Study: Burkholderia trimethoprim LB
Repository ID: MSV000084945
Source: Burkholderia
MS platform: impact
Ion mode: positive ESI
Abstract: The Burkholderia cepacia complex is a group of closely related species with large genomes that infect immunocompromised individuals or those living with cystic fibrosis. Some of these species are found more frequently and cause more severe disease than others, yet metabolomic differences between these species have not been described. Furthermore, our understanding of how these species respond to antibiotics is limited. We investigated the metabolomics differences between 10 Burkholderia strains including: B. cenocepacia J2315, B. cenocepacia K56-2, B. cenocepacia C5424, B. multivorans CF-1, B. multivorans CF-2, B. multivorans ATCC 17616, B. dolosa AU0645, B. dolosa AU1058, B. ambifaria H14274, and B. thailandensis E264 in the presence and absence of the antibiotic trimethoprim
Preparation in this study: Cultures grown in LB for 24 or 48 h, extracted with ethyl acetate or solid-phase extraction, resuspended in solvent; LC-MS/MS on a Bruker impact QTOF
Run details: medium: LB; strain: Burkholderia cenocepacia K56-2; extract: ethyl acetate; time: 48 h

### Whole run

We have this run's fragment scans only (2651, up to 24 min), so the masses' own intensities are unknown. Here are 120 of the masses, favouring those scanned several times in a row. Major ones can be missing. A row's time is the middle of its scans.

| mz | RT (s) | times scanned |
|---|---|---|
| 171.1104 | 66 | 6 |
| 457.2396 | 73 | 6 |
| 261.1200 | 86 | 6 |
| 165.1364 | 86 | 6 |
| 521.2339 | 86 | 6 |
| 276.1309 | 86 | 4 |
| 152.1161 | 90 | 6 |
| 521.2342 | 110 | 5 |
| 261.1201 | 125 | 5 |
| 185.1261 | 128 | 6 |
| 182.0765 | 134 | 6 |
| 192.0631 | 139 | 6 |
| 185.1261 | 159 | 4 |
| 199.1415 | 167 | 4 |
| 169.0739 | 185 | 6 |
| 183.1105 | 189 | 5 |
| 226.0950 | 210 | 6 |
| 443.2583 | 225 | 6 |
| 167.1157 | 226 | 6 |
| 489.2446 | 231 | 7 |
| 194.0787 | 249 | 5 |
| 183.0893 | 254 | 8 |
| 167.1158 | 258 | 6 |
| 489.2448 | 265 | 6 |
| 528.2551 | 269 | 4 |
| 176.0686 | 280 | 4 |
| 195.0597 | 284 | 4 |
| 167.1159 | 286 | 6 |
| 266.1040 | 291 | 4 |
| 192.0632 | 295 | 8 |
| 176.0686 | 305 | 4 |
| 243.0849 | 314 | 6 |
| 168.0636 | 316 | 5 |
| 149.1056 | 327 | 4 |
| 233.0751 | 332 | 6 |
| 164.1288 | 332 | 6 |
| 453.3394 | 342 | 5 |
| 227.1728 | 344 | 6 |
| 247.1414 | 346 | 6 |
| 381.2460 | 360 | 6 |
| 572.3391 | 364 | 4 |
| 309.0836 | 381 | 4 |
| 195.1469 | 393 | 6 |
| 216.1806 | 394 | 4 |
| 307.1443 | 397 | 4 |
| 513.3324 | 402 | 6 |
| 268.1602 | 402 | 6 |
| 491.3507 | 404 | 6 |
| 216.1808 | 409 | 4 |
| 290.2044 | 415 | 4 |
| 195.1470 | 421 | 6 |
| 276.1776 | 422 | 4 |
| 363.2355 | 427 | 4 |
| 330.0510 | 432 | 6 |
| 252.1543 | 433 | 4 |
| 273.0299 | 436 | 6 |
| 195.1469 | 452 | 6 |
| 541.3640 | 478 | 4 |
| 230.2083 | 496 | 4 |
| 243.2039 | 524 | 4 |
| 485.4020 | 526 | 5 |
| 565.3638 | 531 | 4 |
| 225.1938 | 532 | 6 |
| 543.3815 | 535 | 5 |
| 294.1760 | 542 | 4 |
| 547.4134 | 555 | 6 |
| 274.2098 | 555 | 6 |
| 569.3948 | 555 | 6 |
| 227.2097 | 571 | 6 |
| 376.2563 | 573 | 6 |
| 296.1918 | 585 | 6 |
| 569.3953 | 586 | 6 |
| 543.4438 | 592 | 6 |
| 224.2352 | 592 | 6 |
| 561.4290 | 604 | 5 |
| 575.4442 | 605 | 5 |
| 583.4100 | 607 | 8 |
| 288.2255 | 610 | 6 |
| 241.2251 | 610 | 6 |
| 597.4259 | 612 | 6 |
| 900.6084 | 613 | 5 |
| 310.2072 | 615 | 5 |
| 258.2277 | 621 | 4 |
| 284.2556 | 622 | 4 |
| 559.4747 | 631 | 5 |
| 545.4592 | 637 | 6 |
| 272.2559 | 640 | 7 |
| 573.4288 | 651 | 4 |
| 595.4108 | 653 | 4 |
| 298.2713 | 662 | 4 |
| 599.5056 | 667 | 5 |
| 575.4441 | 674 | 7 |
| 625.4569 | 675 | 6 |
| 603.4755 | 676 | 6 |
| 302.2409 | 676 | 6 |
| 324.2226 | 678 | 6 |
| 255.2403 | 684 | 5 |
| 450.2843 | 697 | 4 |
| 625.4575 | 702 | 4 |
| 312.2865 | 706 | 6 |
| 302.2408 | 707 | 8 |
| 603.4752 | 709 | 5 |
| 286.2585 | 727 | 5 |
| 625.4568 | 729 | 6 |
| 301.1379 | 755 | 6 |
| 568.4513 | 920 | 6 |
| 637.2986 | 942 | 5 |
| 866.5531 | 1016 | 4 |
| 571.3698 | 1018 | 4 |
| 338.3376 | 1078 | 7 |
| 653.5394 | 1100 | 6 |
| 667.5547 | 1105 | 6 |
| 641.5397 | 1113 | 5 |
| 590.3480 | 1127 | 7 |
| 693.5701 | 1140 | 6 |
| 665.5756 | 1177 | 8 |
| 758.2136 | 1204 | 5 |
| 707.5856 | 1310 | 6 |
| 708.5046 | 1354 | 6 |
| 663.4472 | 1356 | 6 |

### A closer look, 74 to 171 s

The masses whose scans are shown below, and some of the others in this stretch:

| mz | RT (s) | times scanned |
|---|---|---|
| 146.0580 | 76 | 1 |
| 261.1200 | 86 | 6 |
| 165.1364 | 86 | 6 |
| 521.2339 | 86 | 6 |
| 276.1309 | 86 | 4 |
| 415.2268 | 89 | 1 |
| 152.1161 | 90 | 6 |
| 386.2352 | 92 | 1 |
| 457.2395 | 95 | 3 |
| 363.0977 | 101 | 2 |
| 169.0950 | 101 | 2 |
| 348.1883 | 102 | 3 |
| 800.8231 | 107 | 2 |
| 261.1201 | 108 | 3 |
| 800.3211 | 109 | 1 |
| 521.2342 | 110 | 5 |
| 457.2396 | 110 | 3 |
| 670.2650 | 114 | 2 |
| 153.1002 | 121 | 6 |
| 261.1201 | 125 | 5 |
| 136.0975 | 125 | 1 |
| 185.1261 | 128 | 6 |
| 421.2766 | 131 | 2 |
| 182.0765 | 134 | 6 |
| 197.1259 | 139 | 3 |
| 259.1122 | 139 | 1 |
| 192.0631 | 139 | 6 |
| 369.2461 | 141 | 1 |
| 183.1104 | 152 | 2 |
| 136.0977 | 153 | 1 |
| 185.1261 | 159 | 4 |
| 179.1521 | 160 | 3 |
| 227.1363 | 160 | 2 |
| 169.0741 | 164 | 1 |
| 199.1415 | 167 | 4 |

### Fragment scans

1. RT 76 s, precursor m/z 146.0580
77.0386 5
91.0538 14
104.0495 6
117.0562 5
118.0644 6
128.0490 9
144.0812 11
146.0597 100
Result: Composition C9H8NO+; not identified further.

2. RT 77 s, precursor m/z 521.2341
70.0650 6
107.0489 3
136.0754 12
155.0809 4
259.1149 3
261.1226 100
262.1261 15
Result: Peaks explained: 261.1226 C14H17N2O3+, 155.0809 C7H11N2O2+, 136.0754 C8H10NO+, 70.0650 C4H8N+. Composition C28H33N4O6+; not identified further. Class: Carboxylic acids and derivatives.

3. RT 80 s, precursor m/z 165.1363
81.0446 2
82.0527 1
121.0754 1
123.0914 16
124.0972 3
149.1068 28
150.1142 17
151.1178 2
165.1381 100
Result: C10H17N2+; most likely C10H16N2 as [M+H]+. No structure assigned. Class: Diazines.

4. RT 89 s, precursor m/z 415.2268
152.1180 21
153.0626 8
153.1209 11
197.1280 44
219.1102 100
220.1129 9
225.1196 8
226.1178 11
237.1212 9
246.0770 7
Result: Ion formula probably C20H32N4NaO4+. This scan alone may not settle the call.

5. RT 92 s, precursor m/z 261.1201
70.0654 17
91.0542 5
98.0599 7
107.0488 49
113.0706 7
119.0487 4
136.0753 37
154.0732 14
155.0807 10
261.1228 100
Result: Likely cyclo(tyrosyl-prolyl), O=C1NC(Cc2ccc(O)cc2)C(=O)N2CCCC12 or a close isomer (C14H16N2O3, [M+H]+). Class: Carboxylic acids and derivatives.

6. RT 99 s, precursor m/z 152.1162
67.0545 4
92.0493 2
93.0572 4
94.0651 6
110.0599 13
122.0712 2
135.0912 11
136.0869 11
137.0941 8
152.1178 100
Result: Low-mass fragments fit 92.0493 C6H6N+.

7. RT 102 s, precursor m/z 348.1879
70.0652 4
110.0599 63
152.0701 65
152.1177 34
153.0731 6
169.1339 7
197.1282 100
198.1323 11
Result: C16H27N3NaO4+; most likely C16H27N3O4 as [M+Na]+. No structure assigned. This scan alone may not settle the call.
Ranked candidates for C16H27N3O4 [M+Na]+: Ile-Pro-Pro, CCC(C)C(N)C(=O)N1CCCC1C(=O)N1CCCC1C(=O)O 0.16; Leu-Pro-Pro, CC(C)CC(N)C(=O)N1CCCC1C(=O)N1CCCC1C(=O)O 0.04; none of these 0.80

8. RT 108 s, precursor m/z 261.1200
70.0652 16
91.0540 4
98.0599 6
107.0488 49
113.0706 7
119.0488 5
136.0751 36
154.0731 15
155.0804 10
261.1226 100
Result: Assigned ions: 155.0804 C7H11N2O2+, 136.0751 C8H10NO+, 107.0488 C7H7O+, 70.0652 C4H8N+. Likely cyclo(tyrosyl-prolyl), O=C1NC(Cc2ccc(O)cc2)C(=O)N2CCCC12 or a close isomer (C14H16N2O3, [M+H]+). Class: Carboxylic acids and derivatives.

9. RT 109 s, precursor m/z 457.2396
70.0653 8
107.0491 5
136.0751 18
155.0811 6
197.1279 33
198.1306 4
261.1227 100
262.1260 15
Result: [M+H]+ of C24H32N4O5; a weak lead is Mabetailiamide, CC(C)C1NC(=O)C2CCCN2C(=O)C(Cc2ccc(O)cc2)NC(=O)C2CCCN2C1=O or something close to it. Class: Carboxylic acids and derivatives.

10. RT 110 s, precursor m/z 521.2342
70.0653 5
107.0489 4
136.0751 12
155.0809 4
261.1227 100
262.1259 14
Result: Appears at about the same time as scan 8, and the two masses fit one molecule, C14H16N2O3, as [M+H]+ there and [2M+H]+ here. So this ion is probably C28H33N4O6+.

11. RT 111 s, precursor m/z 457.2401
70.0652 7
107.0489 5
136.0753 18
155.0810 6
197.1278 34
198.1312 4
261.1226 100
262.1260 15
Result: [M+H]+ of C24H32N4O5; a weak lead is Mabetailiamide, CC(C)C1NC(=O)C2CCCN2C(=O)C(Cc2ccc(O)cc2)NC(=O)C2CCCN2C1=O or something close to it. Class: Carboxylic acids and derivatives.

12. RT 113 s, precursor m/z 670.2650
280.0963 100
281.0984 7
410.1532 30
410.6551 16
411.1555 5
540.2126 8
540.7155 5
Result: Ranked ion formulas (unconfirmed): C38H40NO10+, score 0.13.

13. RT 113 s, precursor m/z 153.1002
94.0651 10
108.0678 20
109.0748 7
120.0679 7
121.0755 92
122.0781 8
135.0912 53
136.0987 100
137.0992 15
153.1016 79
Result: C8H13N2O+; most likely C8H12N2O as [M+H]+. No structure assigned.

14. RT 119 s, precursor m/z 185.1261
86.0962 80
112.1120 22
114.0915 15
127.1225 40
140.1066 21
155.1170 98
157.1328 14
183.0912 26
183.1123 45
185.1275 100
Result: Fragment formulas: 155.1170 C8H15N2O+, 127.1225 C7H15N2+, 112.1120 C7H14N+, 86.0962 C5H12N+. C9H17N2O2+; most likely C9H16N2O2 as [M+H]+. No structure assigned.

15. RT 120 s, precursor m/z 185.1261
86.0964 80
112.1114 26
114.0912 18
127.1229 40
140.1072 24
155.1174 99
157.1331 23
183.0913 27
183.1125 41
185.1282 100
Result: C9H17N2O2+; most likely C9H16N2O2 as [M+H]+. No structure assigned.

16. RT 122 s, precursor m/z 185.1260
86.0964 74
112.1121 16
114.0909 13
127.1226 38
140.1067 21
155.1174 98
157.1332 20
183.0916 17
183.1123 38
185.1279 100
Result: Fragment formulas: 155.1174 C8H15N2O+, 86.0964 C5H12N+. C9H17N2O2+; most likely C9H16N2O2 as [M+H]+. No structure assigned.

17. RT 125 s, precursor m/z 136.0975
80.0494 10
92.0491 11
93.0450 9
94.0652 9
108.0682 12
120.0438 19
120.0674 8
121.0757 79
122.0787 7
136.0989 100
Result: Low-mass fragments fit 80.0494 C5H6N+.

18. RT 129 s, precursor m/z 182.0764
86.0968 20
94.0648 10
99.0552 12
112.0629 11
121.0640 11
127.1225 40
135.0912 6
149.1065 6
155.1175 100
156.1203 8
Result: Unassigned.

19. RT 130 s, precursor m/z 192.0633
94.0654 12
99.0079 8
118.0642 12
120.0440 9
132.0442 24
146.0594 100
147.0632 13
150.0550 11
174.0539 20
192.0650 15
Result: Fragments: 174.0539 C10H8NO2+, 150.0550 C8H8NO2+, 146.0594 C9H8NO+, 132.0442 C8H6NO+, 118.0642 C8H8N+, 94.0654 C6H8N+. Tentatively (2-oxo-2,3-dihydro-1H-indol-3-yl)acetic acid, O=C(O)CC1C(O)=Nc2ccccc21 (C10H9NO3, [M+H]+).
Ranked candidates for C10H9NO3 [M+H]+: (2-oxo-2,3-dihydro-1H-indol-3-yl)acetic acid, O=C(O)CC1C(O)=Nc2ccccc21 0.58; 5-hydroxyindole-3-acetic acid, O=C(O)Cc1c[nH]c2ccc(O)cc12 0.05; none of these 0.37

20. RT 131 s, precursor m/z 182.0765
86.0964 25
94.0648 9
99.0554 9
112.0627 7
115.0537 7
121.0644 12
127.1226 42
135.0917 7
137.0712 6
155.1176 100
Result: No annotation.

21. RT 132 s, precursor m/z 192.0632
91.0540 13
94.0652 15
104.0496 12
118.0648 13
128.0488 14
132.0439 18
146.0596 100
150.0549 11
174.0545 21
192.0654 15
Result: Fragment formulas: 174.0545 C10H8NO2+, 146.0596 C9H8NO+. C10H10NO3+; most likely C10H9NO3 as [M+H]+. No structure assigned.

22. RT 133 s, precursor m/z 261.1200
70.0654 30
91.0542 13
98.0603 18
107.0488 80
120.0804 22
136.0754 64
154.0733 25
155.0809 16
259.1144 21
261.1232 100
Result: Likely cyclo(tyrosyl-prolyl), O=C1NC(Cc2ccc(O)cc2)C(=O)N2CCCC12 or a close isomer (C14H16N2O3, [M+H]+). Class: Carboxylic acids and derivatives.

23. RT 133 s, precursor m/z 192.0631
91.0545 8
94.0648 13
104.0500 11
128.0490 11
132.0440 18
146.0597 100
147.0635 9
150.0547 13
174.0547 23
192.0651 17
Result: Peaks explained: 174.0547 C10H8NO2+, 150.0547 C8H8NO2+, 146.0597 C9H8NO+, 132.0440 C8H6NO+, 128.0490 C9H6N+, 94.0648 C6H8N+. C10H10NO3+; most likely C10H9NO3 as [M+H]+. No structure assigned.

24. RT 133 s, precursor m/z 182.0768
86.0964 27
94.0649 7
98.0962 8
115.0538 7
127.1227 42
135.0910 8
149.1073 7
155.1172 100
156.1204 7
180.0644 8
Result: Low-mass fragments fit 98.0962 C6H12N+, 86.0964 C5H12N+. Possible markers: 86.0964 (leucine or isoleucine immonium).

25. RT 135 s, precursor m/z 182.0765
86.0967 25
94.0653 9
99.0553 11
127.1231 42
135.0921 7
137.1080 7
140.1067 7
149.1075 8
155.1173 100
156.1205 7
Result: Low-mass fragments fit 94.0653 C6H8N+.

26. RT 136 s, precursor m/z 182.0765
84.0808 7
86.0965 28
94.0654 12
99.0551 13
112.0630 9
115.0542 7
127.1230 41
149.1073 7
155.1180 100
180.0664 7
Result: Low-mass fragments fit 94.0654 C6H8N+.

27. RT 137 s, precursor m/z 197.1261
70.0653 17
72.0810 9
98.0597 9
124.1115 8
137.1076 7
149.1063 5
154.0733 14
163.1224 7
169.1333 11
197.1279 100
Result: Low-mass fragments fit 72.0810 C4H10N+, 70.0653 C4H8N+. Possible markers: 70.0653 (proline immonium).

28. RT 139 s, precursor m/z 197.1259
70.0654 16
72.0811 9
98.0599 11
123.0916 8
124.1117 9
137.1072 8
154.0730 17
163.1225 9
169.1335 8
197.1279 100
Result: Low-mass fragments fit 123.0916 C7H11N2+, 72.0811 C4H10N+, 70.0654 C4H8N+. Possible markers: 70.0654 (proline immonium).

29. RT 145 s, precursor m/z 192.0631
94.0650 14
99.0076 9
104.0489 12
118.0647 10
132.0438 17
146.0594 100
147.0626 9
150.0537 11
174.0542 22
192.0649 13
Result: Fragment formulas: 174.0542 C10H8NO2+, 150.0537 C8H8NO2+, 146.0594 C9H8NO+, 132.0438 C8H6NO+, 104.0489 C7H6N+, 94.0650 C6H8N+. C10H10NO3+; most likely C10H9NO3 as [M+H]+. No structure assigned.

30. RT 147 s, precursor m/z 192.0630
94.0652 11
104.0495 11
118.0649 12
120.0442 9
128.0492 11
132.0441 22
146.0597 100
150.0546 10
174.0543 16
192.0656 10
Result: C10H10NO3+; most likely C10H9NO3 as [M+H]+. No structure assigned.

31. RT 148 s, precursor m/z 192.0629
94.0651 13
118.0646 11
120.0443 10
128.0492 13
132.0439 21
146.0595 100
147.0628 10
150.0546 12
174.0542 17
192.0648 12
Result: Low-mass fragments fit 94.0651 C6H8N+.

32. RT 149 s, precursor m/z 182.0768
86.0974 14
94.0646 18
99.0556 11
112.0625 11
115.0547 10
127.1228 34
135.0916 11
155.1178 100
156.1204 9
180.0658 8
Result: No annotation.

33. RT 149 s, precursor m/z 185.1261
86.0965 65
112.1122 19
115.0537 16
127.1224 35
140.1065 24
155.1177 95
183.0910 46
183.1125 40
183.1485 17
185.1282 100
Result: C9H17N2O2+; most likely C9H16N2O2 as [M+H]+. No structure assigned.

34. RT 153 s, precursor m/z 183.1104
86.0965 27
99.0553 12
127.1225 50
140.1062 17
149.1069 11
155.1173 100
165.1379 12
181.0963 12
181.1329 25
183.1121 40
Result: Low-mass fragments fit 127.1225 C7H15N2+, 86.0965 C5H12N+. Possible markers: 86.0965 (leucine or isoleucine immonium).

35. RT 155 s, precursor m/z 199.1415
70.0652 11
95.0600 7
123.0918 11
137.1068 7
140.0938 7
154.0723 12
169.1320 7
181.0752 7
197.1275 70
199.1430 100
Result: Assigned product ions: 123.0918 C7H11N2+, 70.0652 C4H8N+. C10H19N2O2+; most likely C10H18N2O2 as [M+H]+. No structure assigned.

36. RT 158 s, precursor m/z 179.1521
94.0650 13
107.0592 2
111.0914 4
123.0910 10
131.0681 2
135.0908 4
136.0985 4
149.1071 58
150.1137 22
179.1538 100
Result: Assigned ions: 149.1071 C9H13N2+, 135.0908 C8H11N2+, 123.0910 C7H11N2+, 94.0650 C6H8N+. C11H19N2+; most likely C11H18N2 as [M+H]+. No structure assigned.
Ranked candidates for C11H18N2 [M+H]+: 2-butan-2-yl-3,5,6-trimethylpyrazine, CCC(C)c1nc(C)c(C)nc1C 0.45; CCC(C)c1cnc(C(C)C)cn1 0.10; CCCc1nc(C)c(CC)nc1C (in silico) 0.04; none of these 0.41

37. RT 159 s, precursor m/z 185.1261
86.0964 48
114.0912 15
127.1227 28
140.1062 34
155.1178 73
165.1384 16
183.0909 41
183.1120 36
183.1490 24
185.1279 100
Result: Peaks explained: 155.1178 C8H15N2O+, 140.1062 C8H14NO+, 127.1227 C7H15N2+, 86.0964 C5H12N+. C9H17N2O2+; most likely C9H16N2O2 as [M+H]+. No structure assigned.

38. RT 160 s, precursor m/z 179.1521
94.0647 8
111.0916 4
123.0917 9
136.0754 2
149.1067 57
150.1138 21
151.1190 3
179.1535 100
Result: C11H19N2+; most likely C11H18N2 as [M+H]+. No structure assigned.
Ranked candidates for C11H18N2 [M+H]+: 2-butan-2-yl-3,5,6-trimethylpyrazine, CCC(C)c1nc(C)c(C)nc1C 0.45; CCC(C)c1cnc(C(C)C)cn1 0.10; CCCc1nc(C)c(CC)nc1C (in silico) 0.04; none of these 0.41

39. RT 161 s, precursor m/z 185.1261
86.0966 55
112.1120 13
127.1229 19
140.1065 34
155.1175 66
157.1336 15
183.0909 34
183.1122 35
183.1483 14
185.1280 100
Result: C9H17N2O2+; most likely C9H16N2O2 as [M+H]+. No structure assigned.

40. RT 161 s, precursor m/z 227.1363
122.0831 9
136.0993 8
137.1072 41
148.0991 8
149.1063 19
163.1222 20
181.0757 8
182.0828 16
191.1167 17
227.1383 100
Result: Precursor loses 2 H2O to 191.1167.

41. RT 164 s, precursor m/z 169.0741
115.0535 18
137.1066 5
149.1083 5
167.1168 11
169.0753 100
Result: [M+H]+ of C11H8N2; a weak lead is Norharman, c1ccc2c(c1)[nH]c1cnccc12 or something close to it.

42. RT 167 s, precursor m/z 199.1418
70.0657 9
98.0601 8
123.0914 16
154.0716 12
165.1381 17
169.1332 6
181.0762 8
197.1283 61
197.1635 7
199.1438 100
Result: C10H19N2O2+; most likely C10H18N2O2 as [M+H]+. No structure assigned.

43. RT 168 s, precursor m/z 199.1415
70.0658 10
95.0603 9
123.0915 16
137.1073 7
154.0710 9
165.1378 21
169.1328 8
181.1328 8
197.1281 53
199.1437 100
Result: Fragment formulas: 181.1328 C10H17N2O+, 123.0915 C7H11N2+, 95.0603 C5H7N2+, 70.0658 C4H8N+. C10H19N2O2+; most likely C10H18N2O2 as [M+H]+. No structure assigned.

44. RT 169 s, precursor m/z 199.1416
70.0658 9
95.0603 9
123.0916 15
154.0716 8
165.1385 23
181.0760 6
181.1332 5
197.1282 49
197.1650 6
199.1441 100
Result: C10H19N2O2+; most likely C10H18N2O2 as [M+H]+. No structure assigned.

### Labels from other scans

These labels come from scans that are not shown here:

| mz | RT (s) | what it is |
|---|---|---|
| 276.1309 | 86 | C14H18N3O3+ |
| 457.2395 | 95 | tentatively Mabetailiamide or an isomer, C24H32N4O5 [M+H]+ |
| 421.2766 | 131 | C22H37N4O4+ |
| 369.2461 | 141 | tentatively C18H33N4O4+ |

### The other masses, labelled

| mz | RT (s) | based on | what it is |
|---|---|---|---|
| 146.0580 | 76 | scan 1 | C9H8NO+ |
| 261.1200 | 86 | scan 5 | likely cyclo(tyrosyl-prolyl) or an isomer, C14H16N2O3 [M+H]+ |
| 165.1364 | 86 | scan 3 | probably C10H16N2 [M+H]+ |
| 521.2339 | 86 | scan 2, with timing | probably [2M+H]+ of the molecule that gives 261.1200 (likely cyclo(tyrosyl-prolyl) or an isomer) |
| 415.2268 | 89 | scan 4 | tentatively C20H32N4NaO4+ |
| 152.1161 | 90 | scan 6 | unknown |
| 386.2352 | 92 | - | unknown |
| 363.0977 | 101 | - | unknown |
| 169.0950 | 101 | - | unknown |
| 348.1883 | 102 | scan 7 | probably C16H27N3O4 [M+Na]+ |
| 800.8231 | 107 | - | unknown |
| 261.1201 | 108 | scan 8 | likely cyclo(tyrosyl-prolyl) or an isomer, C14H16N2O3 [M+H]+ |
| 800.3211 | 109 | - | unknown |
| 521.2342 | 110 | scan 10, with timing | probably [2M+H]+ of the molecule that gives 261.1201 (likely cyclo(tyrosyl-prolyl) or an isomer) |
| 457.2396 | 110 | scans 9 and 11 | tentatively Mabetailiamide or an isomer, C24H32N4O5 [M+H]+ |
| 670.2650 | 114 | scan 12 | unknown |
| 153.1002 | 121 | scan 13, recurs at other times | probably C8H12N2O [M+H]+ (perhaps background, or a peak's tail) |
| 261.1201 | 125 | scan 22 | likely cyclo(tyrosyl-prolyl) or an isomer, C14H16N2O3 [M+H]+ |
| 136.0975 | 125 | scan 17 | unknown |
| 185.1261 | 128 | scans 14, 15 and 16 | probably C9H16N2O2 [M+H]+ |
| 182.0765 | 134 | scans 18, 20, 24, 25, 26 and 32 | unknown |
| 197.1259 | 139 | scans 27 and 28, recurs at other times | unknown (perhaps background, or a peak's tail) |
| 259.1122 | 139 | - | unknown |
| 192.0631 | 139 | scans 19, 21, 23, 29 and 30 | tentatively (2-oxo-2,3-dihydro-1H-indol-3-yl)acetic acid, C10H9NO3 [M+H]+ |
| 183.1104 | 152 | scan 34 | unknown |
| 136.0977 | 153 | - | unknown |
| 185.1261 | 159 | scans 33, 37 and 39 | probably C9H16N2O2 [M+H]+ |
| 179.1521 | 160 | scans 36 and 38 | probably C11H18N2 [M+H]+ |
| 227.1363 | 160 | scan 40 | unknown |
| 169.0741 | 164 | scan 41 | tentatively Norharman or an isomer, C11H8N2 [M+H]+ |
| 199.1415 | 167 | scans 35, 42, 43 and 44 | probably C10H18N2O2 [M+H]+ |

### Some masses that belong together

- At 86 s, 2 masses probably come from one molecule, likely cyclo(tyrosyl-prolyl) or an isomer (C14H16N2O3): 261.1200 [M+H]+ and 521.2339 [2M+H]+.
- At 108 s, 2 masses probably come from one molecule, likely cyclo(tyrosyl-prolyl) or an isomer (C14H16N2O3): 261.1201 [M+H]+ and 521.2342 [2M+H]+.